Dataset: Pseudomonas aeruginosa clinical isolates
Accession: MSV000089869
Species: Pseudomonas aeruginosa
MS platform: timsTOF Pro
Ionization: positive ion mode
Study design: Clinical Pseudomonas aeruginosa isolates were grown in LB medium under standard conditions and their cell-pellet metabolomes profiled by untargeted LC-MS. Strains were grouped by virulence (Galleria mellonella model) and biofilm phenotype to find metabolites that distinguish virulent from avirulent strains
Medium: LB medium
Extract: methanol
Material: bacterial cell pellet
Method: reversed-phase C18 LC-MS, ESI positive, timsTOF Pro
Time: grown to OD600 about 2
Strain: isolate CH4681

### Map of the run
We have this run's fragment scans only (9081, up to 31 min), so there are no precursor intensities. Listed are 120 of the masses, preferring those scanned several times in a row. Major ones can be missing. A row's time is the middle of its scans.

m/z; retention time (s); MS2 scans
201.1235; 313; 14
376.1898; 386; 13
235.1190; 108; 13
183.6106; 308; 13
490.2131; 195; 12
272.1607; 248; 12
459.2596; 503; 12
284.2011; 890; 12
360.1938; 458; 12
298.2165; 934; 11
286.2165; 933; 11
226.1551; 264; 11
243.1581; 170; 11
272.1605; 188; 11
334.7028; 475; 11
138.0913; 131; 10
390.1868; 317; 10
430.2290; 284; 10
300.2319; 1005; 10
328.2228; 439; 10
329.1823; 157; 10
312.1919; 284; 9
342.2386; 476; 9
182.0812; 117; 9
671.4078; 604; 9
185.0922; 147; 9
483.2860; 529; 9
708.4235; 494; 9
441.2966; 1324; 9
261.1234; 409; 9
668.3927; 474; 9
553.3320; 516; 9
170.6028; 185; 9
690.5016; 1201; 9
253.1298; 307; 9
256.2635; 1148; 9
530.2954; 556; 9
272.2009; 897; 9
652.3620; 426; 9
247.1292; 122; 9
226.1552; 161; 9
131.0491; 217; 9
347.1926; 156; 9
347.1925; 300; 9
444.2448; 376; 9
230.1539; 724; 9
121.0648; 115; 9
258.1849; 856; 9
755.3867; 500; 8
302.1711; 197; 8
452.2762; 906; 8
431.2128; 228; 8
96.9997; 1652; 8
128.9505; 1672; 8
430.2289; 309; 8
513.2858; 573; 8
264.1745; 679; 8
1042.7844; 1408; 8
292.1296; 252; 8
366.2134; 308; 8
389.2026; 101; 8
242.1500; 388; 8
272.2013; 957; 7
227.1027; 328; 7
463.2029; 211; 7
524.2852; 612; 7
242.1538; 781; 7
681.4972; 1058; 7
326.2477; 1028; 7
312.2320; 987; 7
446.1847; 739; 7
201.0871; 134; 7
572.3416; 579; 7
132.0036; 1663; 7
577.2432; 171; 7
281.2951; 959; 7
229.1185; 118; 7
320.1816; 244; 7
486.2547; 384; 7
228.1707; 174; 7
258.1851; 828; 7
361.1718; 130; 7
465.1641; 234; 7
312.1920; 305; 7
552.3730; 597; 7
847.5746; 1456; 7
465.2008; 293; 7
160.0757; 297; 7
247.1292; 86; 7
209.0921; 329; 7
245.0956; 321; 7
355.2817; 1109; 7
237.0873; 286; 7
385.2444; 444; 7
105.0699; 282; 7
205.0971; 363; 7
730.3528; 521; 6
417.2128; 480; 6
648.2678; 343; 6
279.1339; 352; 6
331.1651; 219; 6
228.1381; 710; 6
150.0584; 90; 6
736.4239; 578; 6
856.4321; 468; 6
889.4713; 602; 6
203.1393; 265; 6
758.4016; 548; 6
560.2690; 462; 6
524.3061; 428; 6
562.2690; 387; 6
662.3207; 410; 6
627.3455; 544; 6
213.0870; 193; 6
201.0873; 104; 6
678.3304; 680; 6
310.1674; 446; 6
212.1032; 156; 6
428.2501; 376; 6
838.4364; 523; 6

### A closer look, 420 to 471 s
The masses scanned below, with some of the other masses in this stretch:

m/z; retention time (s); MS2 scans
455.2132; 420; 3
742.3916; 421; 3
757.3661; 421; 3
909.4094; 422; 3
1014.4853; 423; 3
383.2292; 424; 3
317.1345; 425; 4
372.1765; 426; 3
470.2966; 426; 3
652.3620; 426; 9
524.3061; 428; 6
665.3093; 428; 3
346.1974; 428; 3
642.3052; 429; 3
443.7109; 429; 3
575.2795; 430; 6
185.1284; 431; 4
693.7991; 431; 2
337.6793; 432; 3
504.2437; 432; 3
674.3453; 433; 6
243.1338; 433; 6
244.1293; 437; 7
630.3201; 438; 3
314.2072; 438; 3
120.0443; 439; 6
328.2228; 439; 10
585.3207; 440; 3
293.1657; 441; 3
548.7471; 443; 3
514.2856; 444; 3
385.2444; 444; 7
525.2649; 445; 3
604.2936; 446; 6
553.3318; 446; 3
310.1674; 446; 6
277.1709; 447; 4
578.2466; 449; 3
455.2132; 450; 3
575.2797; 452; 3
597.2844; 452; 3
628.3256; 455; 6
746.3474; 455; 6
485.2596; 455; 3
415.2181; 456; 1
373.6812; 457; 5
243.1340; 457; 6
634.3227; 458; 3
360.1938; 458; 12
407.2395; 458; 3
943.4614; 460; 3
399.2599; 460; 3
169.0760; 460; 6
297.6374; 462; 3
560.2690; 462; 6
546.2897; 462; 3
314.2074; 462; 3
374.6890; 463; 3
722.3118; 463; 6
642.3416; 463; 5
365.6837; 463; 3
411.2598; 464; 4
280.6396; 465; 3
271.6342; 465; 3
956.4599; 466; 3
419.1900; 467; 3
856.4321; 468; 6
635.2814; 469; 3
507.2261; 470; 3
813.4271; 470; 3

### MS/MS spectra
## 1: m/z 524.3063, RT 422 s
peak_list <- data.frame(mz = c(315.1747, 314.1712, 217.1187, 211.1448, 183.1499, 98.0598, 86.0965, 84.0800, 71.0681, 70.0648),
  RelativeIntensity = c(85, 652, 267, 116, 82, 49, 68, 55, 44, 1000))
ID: Likely formula C25H41N5O7 ([M+H]+, ion C25H42N5O7+). (p = 0.97). Class: Polypeptides.
Peak formulas, by exact mass:
  314.1712 = C14H24N3O5+
  217.1187 = C9H17N2O4+
  211.1448 = C11H19N2O2+
  183.1499 = C10H19N2O+
  98.0598 = C5H8NO+
  86.0965 = C5H12N+
  84.0800 = C5H10N+
  70.0648 = C4H8N+
Possible structures for C25H41N5O7 [M+H]+ (probability):
  CCC(C)C(NC(=O)C1CCCN1)C(=O)N1CCCC1C(=O)N1CCCC1C(=O)NC(C(=O)O)C(C)O (in silico), p=0.13
  not listed, p=0.87

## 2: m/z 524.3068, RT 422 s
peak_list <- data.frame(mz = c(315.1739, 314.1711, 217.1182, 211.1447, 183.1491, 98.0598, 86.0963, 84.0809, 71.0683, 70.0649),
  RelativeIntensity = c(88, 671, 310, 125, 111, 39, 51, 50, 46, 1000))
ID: Likely formula C25H41N5O7 ([M+H]+, ion C25H42N5O7+). (p = 0.97). Class: Polypeptides.
Peak formulas, by exact mass:
  314.1711 = C14H24N3O5+
  217.1182 = C9H17N2O4+
  211.1447 = C11H19N2O2+
  183.1491 = C10H19N2O+
  86.0963 = C5H12N+
  84.0809 = C5H10N+
  70.0649 = C4H8N+
Possible structures for C25H41N5O7 [M+H]+ (probability):
  CCC(C)C(NC(=O)C1CCCN1)C(=O)N1CCCC1C(=O)N1CCCC1C(=O)NC(C(=O)O)C(C)O (in silico), p=0.13
  not listed, p=0.87

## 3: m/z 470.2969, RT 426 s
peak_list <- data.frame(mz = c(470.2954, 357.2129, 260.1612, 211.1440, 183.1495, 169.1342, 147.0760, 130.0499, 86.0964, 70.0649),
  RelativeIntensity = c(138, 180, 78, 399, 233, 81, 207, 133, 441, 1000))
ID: Likely formula C22H39N5O6 ([M+H]+, ion C22H40N5O6+). (p = 0.97). Class: Polypeptides.
Peak formulas, by exact mass:
  470.2954 = precursor
  357.2129 = C16H29N4O5+
  260.1612 = C11H22N3O4+
  211.1440 = C11H19N2O2+
  183.1495 = C10H19N2O+
  169.1342 = C9H17N2O+
  147.0760 = C5H11N2O3+
  130.0499 = C5H8NO3+
  86.0964 = C5H12N+
  70.0649 = C4H8N+

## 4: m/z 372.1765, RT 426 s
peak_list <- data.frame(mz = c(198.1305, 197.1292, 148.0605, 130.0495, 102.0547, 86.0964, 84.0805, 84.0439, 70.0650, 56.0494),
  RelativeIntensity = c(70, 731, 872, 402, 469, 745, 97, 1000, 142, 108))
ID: Likely formula C16H25N3O7 ([M+H]+, ion C16H26N3O7+). (p = 0.92). Class: Polypeptides.
Peak formulas, by exact mass:
  197.1292 = C10H17N2O2+
  148.0605 = C5H10NO4+
  130.0495 = C5H8NO3+
  102.0547 = C4H8NO2+
  86.0964 = C5H12N+
  84.0805 = C5H10N+
  84.0439 = C4H6NO+
  70.0650 = C4H8N+
  56.0494 = C3H6N+
Possible structures (probability):
  CC(C)CC(NC(=O)C1CCC(=O)N1)C(=O)NC(CCC(=O)O)C(=O)O as [M+H]+ (in silico), p=0.15
  Glu-Leu-Glu, CC(C)CC(NC(=O)C(N)CCC(=O)O)C(=O)NC(CCC(=O)O)C(=O)O as [M+H-H2O]+, p=0.10
  not listed, p=0.75

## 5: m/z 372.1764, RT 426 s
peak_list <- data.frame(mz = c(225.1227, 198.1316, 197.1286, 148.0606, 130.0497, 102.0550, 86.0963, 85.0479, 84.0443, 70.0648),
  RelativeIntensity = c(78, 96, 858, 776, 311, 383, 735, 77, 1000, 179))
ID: Likely formula C16H25N3O7 ([M+H]+, ion C16H26N3O7+). (p = 0.92). Class: Polypeptides.
Peak formulas, by exact mass:
  225.1227 = C11H17N2O3+
  197.1286 = C10H17N2O2+
  148.0606 = C5H10NO4+
  130.0497 = C5H8NO3+
  102.0550 = C4H8NO2+
  86.0963 = C5H12N+
  84.0443 = C4H6NO+
  70.0648 = C4H8N+
Possible structures (probability):
  CC(C)CC(NC(=O)C1CCC(=O)N1)C(=O)NC(CCC(=O)O)C(=O)O as [M+H]+ (in silico), p=0.15
  Glu-Leu-Glu, CC(C)CC(NC(=O)C(N)CCC(=O)O)C(=O)NC(CCC(=O)O)C(=O)O as [M+H-H2O]+, p=0.10
  not listed, p=0.75

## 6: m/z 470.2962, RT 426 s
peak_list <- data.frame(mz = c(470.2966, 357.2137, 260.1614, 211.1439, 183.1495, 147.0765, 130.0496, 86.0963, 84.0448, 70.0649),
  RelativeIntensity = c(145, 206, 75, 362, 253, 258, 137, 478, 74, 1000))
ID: Likely formula C22H39N5O6 ([M+H]+, ion C22H40N5O6+). (p = 0.98).
Peak formulas, by exact mass:
  470.2966 = precursor
  357.2137 = C16H29N4O5+
  211.1439 = C11H19N2O2+
  183.1495 = C10H19N2O+
  147.0765 = C5H11N2O3+
  130.0496 = C5H8NO3+
  86.0963 = C5H12N+
  84.0448 = C4H6NO+
  70.0649 = C4H8N+

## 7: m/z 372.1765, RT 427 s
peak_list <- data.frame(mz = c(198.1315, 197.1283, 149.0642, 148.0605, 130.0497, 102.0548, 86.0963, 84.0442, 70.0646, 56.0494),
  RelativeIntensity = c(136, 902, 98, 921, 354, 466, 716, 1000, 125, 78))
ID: Likely formula C16H25N3O7 ([M+H]+, ion C16H26N3O7+). (p = 0.92). Class: Polypeptides.
Peak formulas, by exact mass:
  197.1283 = C10H17N2O2+
  148.0605 = C5H10NO4+
  130.0497 = C5H8NO3+
  102.0548 = C4H8NO2+
  86.0963 = C5H12N+
  84.0442 = C4H6NO+
  70.0646 = C4H8N+
  56.0494 = C3H6N+
Possible structures (probability):
  CC(C)CC(NC(=O)C1CCC(=O)N1)C(=O)NC(CCC(=O)O)C(=O)O as [M+H]+ (in silico), p=0.15
  Glu-Leu-Glu, CC(C)CC(NC(=O)C(N)CCC(=O)O)C(=O)NC(CCC(=O)O)C(=O)O as [M+H-H2O]+, p=0.10
  not listed, p=0.75

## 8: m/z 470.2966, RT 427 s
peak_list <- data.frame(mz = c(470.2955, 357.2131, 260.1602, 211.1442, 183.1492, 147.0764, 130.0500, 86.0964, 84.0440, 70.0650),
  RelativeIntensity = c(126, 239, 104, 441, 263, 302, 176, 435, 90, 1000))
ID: Likely formula C22H39N5O6 ([M+H]+, ion C22H40N5O6+). (p = 0.98). Class: Polypeptides.
Peak formulas, by exact mass:
  470.2955 = precursor
  357.2131 = C16H29N4O5+
  260.1602 = C11H22N3O4+
  211.1442 = C11H19N2O2+
  183.1492 = C10H19N2O+
  147.0764 = C5H11N2O3+
  130.0500 = C5H8NO3+
  86.0964 = C5H12N+
  84.0440 = C4H6NO+
  70.0650 = C4H8N+

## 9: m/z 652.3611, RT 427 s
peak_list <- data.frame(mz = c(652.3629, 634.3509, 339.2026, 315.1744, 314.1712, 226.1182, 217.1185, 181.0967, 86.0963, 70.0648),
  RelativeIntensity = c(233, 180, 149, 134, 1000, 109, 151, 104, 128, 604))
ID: C34H47FN7O5+ fits the precursor's mass; [M+H]+ of C34H46FN7O5. Structure not assigned.
Peak formulas, by exact mass:
  652.3629 = precursor
  634.3509 = C34H45FN7O4+
  314.1712 = C14H24N3O5+
  226.1182 = C10H16N3O3+
  217.1185 = C9H17N2O4+
  181.0967 = C9H13N2O2+
  86.0963 = C5H12N+
  70.0648 = C4H8N+

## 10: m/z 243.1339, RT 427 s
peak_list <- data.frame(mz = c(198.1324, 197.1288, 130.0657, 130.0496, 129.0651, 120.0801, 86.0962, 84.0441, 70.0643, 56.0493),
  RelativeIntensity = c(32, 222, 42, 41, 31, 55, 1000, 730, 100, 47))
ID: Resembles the [M+H]+ spectrum of Pyroglutamylvaline (CC(C)C(NC(=O)C1CCC(=O)N1)C(=O)O, m/z 229.1183); the precursor differs by +CH2. That gives C11H18N2O4 ([M+H]+). The link is tentative.
Peak formulas, by exact mass:
  197.1288 = C10H17N2O2+
  129.0651 = C5H9N2O2+
  86.0962 = C5H12N+
  84.0441 = C4H6NO+
  70.0643 = C4H8N+
  56.0493 = C3H6N+

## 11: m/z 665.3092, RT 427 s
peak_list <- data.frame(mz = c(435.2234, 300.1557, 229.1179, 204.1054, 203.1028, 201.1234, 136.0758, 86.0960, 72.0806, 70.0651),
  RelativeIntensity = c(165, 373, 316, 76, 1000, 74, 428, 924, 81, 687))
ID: Small ions: 136.0758 C8H10NO+, 86.0960 C5H12N+, 72.0806 C4H10N+, 70.0651 C4H8N+. Commonly read as 136.0758 (tyrosine immonium), 86.0960 (leucine or isoleucine immonium), 70.0651 (proline immonium), though other structures fit. Formula: undetermined. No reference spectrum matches.

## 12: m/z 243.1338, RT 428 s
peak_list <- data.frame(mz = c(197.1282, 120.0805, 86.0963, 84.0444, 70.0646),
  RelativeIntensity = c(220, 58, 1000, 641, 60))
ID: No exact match. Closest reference: Pyroglutamylvaline, CC(C)C(NC(=O)C1CCC(=O)N1)C(=O)O ([M+H]+ 229.1183), shifted by +14.0157 (+CH2). So [M+H]+ of C11H18N2O4. The link is tentative.
Peak formulas, by exact mass:
  197.1282 = C10H17N2O2+
  86.0963 = C5H12N+
  84.0444 = C4H6NO+
  70.0646 = C4H8N+

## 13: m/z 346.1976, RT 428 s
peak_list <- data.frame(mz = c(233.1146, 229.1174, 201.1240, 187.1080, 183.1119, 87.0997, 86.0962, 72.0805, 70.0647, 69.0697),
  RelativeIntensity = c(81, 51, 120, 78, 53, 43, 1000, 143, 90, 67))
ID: Likely formula C15H27N3O6 ([M+H]+, ion C15H28N3O6+). (p = 0.97). Class: Polypeptides.
Peak formulas, by exact mass:
  229.1174 = C10H17N2O4+
  201.1240 = C9H17N2O3+
  187.1080 = C8H15N2O3+
  183.1119 = C9H15N2O2+
  86.0962 = C5H12N+
  72.0805 = C4H10N+
  70.0647 = C4H8N+
  69.0697 = C5H9+
Possible structures for C15H27N3O6 [M+H]+ (probability):
  Ile-Asp-Val, CCC(C)C(N)C(=O)NC(CC(=O)O)C(=O)NC(C(=O)O)C(C)C, p=0.48
  Leu-Asp-Val, CC(C)CC(N)C(=O)NC(CC(=O)O)C(=O)NC(C(=O)O)C(C)C, p=0.17
  not listed, p=0.35

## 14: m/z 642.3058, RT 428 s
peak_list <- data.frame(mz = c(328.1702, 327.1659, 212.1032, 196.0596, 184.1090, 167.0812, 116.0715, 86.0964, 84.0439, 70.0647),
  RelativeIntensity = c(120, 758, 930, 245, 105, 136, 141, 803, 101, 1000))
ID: Likely formula C27H43N7O11 ([M+H]+, ion C27H44N7O11+). (p = 0.94). Class: Polypeptides.
Peak formulas, by exact mass:
  212.1032 = C9H14N3O3+
  196.0596 = C9H10NO4+
  167.0812 = C8H11N2O2+
  116.0715 = C5H10NO2+
  86.0964 = C5H12N+
  84.0439 = C4H6NO+
  70.0647 = C4H8N+

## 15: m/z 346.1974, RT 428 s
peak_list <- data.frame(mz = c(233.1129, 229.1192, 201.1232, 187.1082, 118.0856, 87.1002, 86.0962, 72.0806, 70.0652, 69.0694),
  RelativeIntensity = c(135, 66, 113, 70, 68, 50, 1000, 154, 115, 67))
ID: Likely formula C15H27N3O6 ([M+H]+, ion C15H28N3O6+). (p = 0.98). Class: Polypeptides.
Peak formulas, by exact mass:
  233.1129 = C9H17N2O5+
  229.1192 = C10H17N2O4+
  201.1232 = C9H17N2O3+
  187.1082 = C8H15N2O3+
  118.0856 = C5H12NO2+
  86.0962 = C5H12N+
  72.0806 = C4H10N+
  70.0652 = C4H8N+
  69.0694 = C5H9+
Possible structures for C15H27N3O6 [M+H]+ (probability):
  Ile-Asp-Val, CCC(C)C(N)C(=O)NC(CC(=O)O)C(=O)NC(C(=O)O)C(C)C, p=0.48
  Leu-Asp-Val, CC(C)CC(N)C(=O)NC(CC(=O)O)C(=O)NC(C(=O)O)C(C)C, p=0.17
  not listed, p=0.35

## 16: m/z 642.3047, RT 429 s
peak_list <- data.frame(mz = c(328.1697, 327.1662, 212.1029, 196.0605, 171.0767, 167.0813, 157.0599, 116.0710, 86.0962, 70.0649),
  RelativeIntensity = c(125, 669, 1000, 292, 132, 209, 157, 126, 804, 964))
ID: Small ions: 171.0767 C7H11N2O3+, 167.0813 C8H11N2O2+, 116.0710 C5H10NO2+, 86.0962 C5H12N+, 70.0649 C4H8N+. Commonly read as 86.0962 (leucine or isoleucine immonium), 70.0649 (proline immonium), though other structures fit. Tentative formulas, best first: C22H44N9O13+, score 0.34. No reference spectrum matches.

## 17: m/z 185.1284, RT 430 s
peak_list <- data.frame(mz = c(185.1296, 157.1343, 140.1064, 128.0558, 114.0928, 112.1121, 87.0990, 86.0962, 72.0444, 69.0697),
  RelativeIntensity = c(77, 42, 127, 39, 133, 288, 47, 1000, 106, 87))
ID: Likely formula C9H16N2O2 ([M+H]+, ion C9H17N2O2+). (p = 0.97). Class: Carboxylic acids and derivatives.
Peak formulas, by exact mass:
  185.1296 = precursor
  157.1343 = C8H17N2O+
  140.1064 = C8H14NO+
  112.1121 = C7H14N+
  86.0962 = C5H12N+
  72.0444 = C3H6NO+
  69.0697 = C5H9+
Possible structures for C9H16N2O2 [M+H]+ (probability):
  3-[(2S)-Butan-2-yl]-6-methylpiperazine-2,5-dione, CCC(C)C1NC(=O)C(C)NC1=O, p=0.32
  3-methyl-6-(2-methylpropyl)piperazine-2,5-dione, CC(C)CC1NC(=O)C(C)NC1=O, p=0.07
  not listed, p=0.61

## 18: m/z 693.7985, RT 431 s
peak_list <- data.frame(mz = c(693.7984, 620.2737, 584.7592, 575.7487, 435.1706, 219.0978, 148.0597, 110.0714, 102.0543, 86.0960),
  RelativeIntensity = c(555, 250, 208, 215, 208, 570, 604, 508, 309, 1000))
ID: Small ions: 110.0714 C5H8N3+, 86.0960 C5H12N+. Commonly read as 110.0714 (histidine immonium), 86.0960 (leucine or isoleucine immonium), though other structures fit. Formula: undetermined. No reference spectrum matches.

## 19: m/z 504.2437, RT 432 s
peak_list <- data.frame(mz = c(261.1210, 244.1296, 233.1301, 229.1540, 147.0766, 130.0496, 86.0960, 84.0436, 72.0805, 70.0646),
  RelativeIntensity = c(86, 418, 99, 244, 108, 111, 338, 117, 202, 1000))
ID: Likely formula C24H33N5O7 ([M+H]+, ion C24H34N5O7+). (p = 0.96). Class: Polypeptides.
Peak formulas, by exact mass:
  244.1296 = C10H18N3O4+
  229.1540 = C11H21N2O3+
  147.0766 = C5H11N2O3+
  130.0496 = C5H8NO3+
  86.0960 = C5H12N+
  84.0436 = C4H6NO+
  72.0805 = C4H10N+
  70.0646 = C4H8N+
Possible structures for C24H33N5O7 [M+H]+ (probability):
  NC(=O)CCC(NC(=O)C1CCCN1C(=O)C(Cc1ccc(O)cc1)NC(=O)C1CCCN1)C(=O)O (in silico), p=0.17
  NC(=O)CCC(NC(=O)C1CCCN1C(=O)C1CCCN1C(=O)C(N)Cc1ccc(O)cc1)C(=O)O (in silico), p=0.03
  not listed, p=0.80

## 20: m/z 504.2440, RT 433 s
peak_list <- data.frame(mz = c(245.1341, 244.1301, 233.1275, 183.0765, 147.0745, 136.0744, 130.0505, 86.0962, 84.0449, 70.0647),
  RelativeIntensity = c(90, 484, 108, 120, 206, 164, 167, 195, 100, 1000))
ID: Likely formula C24H33N5O7 ([M+H]+, ion C24H34N5O7+). (p = 0.97). Class: Polypeptides.
Peak formulas, by exact mass:
  233.1275 = C13H17N2O2+
  183.0765 = C8H11N2O3+
  136.0744 = C6H8N4+•
  130.0505 = C5H8NO3+
  86.0962 = C5H12N+
  84.0449 = C4H6NO+
  70.0647 = C4H8N+
Possible structures for C24H33N5O7 [M+H]+ (probability):
  NC(=O)CCC(NC(=O)C1CCCN1C(=O)C(Cc1ccc(O)cc1)NC(=O)C1CCCN1)C(=O)O (in silico), p=0.17
  NC(=O)CCC(NC(=O)C1CCCN1C(=O)C1CCCN1C(=O)C(N)Cc1ccc(O)cc1)C(=O)O (in silico), p=0.03
  not listed, p=0.80

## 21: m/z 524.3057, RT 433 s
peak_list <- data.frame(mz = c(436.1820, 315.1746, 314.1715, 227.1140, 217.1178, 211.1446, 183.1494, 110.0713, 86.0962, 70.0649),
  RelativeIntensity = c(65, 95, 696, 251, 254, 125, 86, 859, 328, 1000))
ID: Likely formula C25H41N5O7 ([M+H]+, ion C25H42N5O7+). (p = 0.99).
Peak formulas, by exact mass:
  314.1715 = C14H24N3O5+
  227.1140 = C9H15N4O3+
  217.1178 = C9H17N2O4+
  211.1446 = C11H19N2O2+
  183.1494 = C10H19N2O+
  110.0713 = C5H8N3+
  86.0962 = C5H12N+
  70.0649 = C4H8N+
Possible structures for C25H41N5O7 [M+H]+ (probability):
  CCC(C)C(NC(=O)C1CCCN1)C(=O)N1CCCC1C(=O)N1CCCC1C(=O)NC(C(=O)O)C(C)O (in silico), p=0.13
  CCC(C)C(N)C(=O)N1CCCC1C(=O)N1CCCC1C(=O)N1CCCC1C(=O)NC(C(=O)O)C(C)O (in silico), p=0.03
  not listed, p=0.84

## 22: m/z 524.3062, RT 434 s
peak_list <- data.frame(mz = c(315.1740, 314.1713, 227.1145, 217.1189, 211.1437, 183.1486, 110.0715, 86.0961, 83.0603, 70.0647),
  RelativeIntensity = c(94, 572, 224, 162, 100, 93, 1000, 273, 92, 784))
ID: Likely formula C25H41N5O7 ([M+H]+, ion C25H42N5O7+). (p = 0.98).
Peak formulas, by exact mass:
  314.1713 = C14H24N3O5+
  227.1145 = C9H15N4O3+
  217.1189 = C9H17N2O4+
  211.1437 = C11H19N2O2+
  183.1486 = C10H19N2O+
  110.0715 = C5H8N3+
  86.0961 = C5H12N+
  83.0603 = C4H7N2+
  70.0647 = C4H8N+
Possible structures for C25H41N5O7 [M+H]+ (probability):
  CCC(C)C(NC(=O)C1CCCN1)C(=O)N1CCCC1C(=O)N1CCCC1C(=O)NC(C(=O)O)C(C)O (in silico), p=0.13
  CCC(C)C(N)C(=O)N1CCCC1C(=O)N1CCCC1C(=O)N1CCCC1C(=O)NC(C(=O)O)C(C)O (in silico), p=0.03
  not listed, p=0.84

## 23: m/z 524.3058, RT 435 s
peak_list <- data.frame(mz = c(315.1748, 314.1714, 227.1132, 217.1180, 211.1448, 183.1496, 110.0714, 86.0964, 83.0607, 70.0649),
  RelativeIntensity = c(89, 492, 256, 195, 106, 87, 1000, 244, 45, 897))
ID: Likely formula C25H41N5O7 ([M+H]+, ion C25H42N5O7+). (p = 0.99). Class: Polypeptides.
Peak formulas, by exact mass:
  314.1714 = C14H24N3O5+
  217.1180 = C9H17N2O4+
  211.1448 = C11H19N2O2+
  183.1496 = C10H19N2O+
  110.0714 = C5H8N3+
  86.0964 = C5H12N+
  83.0607 = C4H7N2+
  70.0649 = C4H8N+
Possible structures for C25H41N5O7 [M+H]+ (probability):
  CCC(C)C(NC(=O)C1CCCN1)C(=O)N1CCCC1C(=O)N1CCCC1C(=O)NC(C(=O)O)C(C)O (in silico), p=0.13
  CCC(C)C(N)C(=O)N1CCCC1C(=O)N1CCCC1C(=O)N1CCCC1C(=O)NC(C(=O)O)C(C)O (in silico), p=0.03
  not listed, p=0.84

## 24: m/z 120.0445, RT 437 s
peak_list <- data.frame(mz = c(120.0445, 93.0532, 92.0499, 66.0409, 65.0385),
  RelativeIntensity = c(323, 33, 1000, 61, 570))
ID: [M+H-H2O]+ of C7H7NO2: 2-Aminobenzoic acid, Nc1ccccc1C(=O)O. (p = 0.95).
Peak formulas, by exact mass:
  120.0445 = precursor
  92.0499 = C6H6N+
  65.0385 = C5H5+
Possible structures for C7H7NO2 [M+H-H2O]+ (probability):
  2-Aminobenzoic acid, Nc1ccccc1C(=O)O, p=0.95
  not listed, p=0.05

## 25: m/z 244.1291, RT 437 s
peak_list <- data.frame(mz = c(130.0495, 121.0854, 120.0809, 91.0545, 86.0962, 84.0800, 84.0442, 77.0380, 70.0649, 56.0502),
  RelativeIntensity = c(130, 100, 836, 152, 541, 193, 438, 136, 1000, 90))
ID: Ion formula C10H18N3O4+; adduct and structure open. (p = 1.00). Class: Carboxylic acids and derivatives.
Peak formulas, by exact mass:
  130.0495 = C5H8NO3+
  120.0809 = C8H10N+
  91.0545 = C7H7+
  86.0962 = C5H12N+
  84.0800 = C5H10N+
  84.0442 = C4H6NO+
  77.0380 = C6H5+
  70.0649 = C4H8N+
  56.0502 = C3H6N+

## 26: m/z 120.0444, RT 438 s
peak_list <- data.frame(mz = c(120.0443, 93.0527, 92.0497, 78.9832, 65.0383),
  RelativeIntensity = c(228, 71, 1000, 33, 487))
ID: Ion formula C7H6NO+; adduct and structure open. (p = 1.00).
Peak formulas, by exact mass:
  120.0443 = precursor
  92.0497 = C6H6N+
  65.0383 = C5H5+

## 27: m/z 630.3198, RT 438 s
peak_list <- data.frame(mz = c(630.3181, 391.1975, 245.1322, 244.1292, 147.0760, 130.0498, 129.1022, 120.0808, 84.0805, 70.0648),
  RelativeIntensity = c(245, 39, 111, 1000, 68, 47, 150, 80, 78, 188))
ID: Small ions: 147.0760 C5H11N2O3+, 129.1022 C6H13N2O+, 120.0808 C8H10N+, 84.0805 C5H10N+, 70.0648 C4H8N+. Commonly read as 70.0648 (proline immonium), though other structures fit. Formula: undetermined. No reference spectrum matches.

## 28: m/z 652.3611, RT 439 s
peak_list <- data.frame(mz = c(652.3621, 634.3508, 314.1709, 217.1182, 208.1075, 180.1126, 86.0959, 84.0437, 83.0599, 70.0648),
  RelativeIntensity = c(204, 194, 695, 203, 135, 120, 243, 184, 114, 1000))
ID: Neutral losses: H2O to 634.3508. Small ions: 86.0959 C5H12N+, 83.0599 C4H7N2+, 70.0648 C4H8N+. Commonly read as 86.0959 (leucine or isoleucine immonium), 70.0648 (proline immonium), though other structures fit. Formula: undetermined. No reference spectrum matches.

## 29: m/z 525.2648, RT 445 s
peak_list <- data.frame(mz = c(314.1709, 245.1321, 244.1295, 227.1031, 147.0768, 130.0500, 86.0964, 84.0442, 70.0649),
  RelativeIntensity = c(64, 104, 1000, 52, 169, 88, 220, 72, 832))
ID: Likely formula C23H36N6O8 ([M+H]+, ion C23H37N6O8+). (p = 0.92).
Peak formulas, by exact mass:
  314.1709 = C14H24N3O5+
  244.1295 = C10H18N3O4+
  147.0768 = C5H11N2O3+
  130.0500 = C5H8NO3+
  86.0964 = C5H12N+
  84.0442 = C4H6NO+
  70.0649 = C4H8N+
Possible structures for C23H36N6O8 [M+H]+ (probability):
  CC(C)CC(NC(=O)CNC(=O)C1CCC(=O)N1)C(=O)N1CCCC1C(=O)NC(CCC(N)=O)C(=O)O (in silico), p=0.09
  CCC(C)C(NC(=O)CNC(=O)C1CCC(=O)N1)C(=O)N1CCCC1C(=O)NC(CCC(N)=O)C(=O)O (in silico), p=0.04
  not listed, p=0.87

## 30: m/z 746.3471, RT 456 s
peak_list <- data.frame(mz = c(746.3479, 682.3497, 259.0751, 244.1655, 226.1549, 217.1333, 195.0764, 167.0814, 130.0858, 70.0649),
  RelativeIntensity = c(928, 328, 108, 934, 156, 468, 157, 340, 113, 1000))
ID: Formula C39H45F2N7O6 ([M+H]+), rings plus double bonds: 20. No structure assigned.
Peak formulas, by exact mass:
  746.3479 = precursor
  244.1655 = C11H22N3O3+
  226.1549 = C11H20N3O2+
  217.1333 = C13H17N2O+
  195.0764 = C9H11N2O3+
  167.0814 = C8H11N2O2+
  130.0858 = C6H12NO2+
  70.0649 = C4H8N+

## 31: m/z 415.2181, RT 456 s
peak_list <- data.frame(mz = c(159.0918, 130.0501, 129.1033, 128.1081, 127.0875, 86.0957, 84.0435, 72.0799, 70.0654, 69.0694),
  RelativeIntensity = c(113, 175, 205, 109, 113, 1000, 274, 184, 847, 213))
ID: Tentative composition C18H31N4O7+. This ion alone may not settle the call. (p = 0.56).
Peak formulas, by exact mass:
  159.0918 = C10H11N2+
  130.0501 = C5H8NO3+
  127.0875 = C6H11N2O+
  86.0957 = C5H12N+
  84.0435 = C4H6NO+
  72.0799 = C4H10N+
  70.0654 = C4H8N+
  69.0694 = C5H9+

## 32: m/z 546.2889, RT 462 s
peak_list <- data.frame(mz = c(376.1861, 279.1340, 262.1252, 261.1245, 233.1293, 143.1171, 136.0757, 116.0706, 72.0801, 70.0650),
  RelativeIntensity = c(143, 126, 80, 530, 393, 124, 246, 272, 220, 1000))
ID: Tentative composition C22H40N7O9+. This spectrum alone may not be enough to confirm it. (p = 0.51).
Peak formulas, by exact mass:
  376.1861 = C19H26N3O5+
  279.1340 = C14H19N2O4+
  233.1293 = C13H17N2O2+
  143.1171 = C7H15N2O+
  136.0757 = C8H10NO+
  116.0706 = C5H10NO2+
  72.0801 = C4H10N+
  70.0650 = C4H8N+

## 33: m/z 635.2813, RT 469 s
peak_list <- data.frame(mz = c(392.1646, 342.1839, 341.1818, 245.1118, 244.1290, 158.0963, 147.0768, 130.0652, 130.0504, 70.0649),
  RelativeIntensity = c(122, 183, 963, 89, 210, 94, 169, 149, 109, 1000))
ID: Small ions: 158.0963 C11H12N+, 147.0768 C5H11N2O3+, 130.0652 C9H8N+, 130.0504 C5H8NO3+, 70.0649 C4H8N+. Commonly read as 70.0649 (proline immonium), though other structures fit. Formula: undetermined. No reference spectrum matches.

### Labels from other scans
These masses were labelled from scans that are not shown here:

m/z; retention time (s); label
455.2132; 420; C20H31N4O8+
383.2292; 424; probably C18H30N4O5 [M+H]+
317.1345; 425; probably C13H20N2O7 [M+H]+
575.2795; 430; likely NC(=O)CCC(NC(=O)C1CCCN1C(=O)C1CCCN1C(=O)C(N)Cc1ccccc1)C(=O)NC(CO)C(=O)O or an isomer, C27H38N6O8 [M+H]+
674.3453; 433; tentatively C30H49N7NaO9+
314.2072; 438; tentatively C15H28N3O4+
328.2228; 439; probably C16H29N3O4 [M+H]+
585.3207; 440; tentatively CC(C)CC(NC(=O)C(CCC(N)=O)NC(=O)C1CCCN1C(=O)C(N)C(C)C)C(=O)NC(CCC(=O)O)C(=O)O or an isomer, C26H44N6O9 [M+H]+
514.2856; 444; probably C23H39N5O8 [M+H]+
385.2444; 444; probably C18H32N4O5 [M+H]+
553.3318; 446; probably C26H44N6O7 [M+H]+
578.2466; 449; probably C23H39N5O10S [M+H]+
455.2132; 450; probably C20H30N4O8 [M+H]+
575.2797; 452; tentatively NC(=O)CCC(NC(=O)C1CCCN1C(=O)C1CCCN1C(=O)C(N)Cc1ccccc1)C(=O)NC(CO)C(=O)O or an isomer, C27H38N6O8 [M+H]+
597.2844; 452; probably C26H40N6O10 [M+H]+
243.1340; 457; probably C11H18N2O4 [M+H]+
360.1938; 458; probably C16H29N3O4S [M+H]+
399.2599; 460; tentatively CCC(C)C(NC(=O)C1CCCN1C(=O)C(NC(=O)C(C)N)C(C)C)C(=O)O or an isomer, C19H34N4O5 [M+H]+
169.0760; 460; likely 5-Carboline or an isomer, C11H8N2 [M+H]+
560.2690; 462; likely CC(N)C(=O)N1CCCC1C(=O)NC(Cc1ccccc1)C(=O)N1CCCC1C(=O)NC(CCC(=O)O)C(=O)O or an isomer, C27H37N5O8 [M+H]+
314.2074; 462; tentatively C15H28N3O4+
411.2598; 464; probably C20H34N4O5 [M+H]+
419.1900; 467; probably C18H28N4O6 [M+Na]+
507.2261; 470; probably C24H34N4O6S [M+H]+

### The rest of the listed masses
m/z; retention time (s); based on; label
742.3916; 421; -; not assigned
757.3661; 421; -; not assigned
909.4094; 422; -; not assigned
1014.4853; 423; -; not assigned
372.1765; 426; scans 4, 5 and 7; probably C16H25N3O7 [M+H]+
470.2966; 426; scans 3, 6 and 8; probably C22H39N5O6 [M+H]+
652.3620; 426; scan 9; probably C34H46FN7O5 [M+H]+
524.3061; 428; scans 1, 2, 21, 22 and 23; probably C25H41N5O7 [M+H]+
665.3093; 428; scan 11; not assigned
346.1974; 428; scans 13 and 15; probably C15H27N3O6 [M+H]+
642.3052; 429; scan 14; probably C27H43N7O11 [M+H]+
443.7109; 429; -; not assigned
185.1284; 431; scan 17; probably C9H16N2O2 [M+H]+
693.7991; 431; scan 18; not assigned
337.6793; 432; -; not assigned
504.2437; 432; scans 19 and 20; probably C24H33N5O7 [M+H]+
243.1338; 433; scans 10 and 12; probably C11H18N2O4 [M+H]+
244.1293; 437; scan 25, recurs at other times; C10H18N3O4+ (perhaps background, or a peak's tail)
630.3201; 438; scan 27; not assigned
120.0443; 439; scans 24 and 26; 2-Aminobenzoic acid, C7H7NO2 [M+H-H2O]+
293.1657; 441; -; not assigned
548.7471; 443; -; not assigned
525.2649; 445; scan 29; probably C23H36N6O8 [M+H]+
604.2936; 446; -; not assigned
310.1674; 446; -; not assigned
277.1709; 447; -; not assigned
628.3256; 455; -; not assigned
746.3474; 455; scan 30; probably C39H45F2N7O6 [M+H]+
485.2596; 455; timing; probably [2M+H]+ of the molecule that gives 243.1340 (C11H18N2O4)
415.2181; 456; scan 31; tentatively C18H31N4O7+
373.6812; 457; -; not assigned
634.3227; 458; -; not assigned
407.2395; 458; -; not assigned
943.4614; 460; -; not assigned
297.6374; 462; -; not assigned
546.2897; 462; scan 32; tentatively C22H40N7O9+
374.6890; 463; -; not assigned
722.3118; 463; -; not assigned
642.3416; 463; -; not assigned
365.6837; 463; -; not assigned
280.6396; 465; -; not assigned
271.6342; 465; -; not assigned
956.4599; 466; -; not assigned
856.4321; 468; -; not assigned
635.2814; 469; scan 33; not assigned
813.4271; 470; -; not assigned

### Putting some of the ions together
- At 457 s, 2 masses probably come from one molecule, C11H18N2O4: 243.1340 [M+H]+ and 485.2596 [2M+H]+.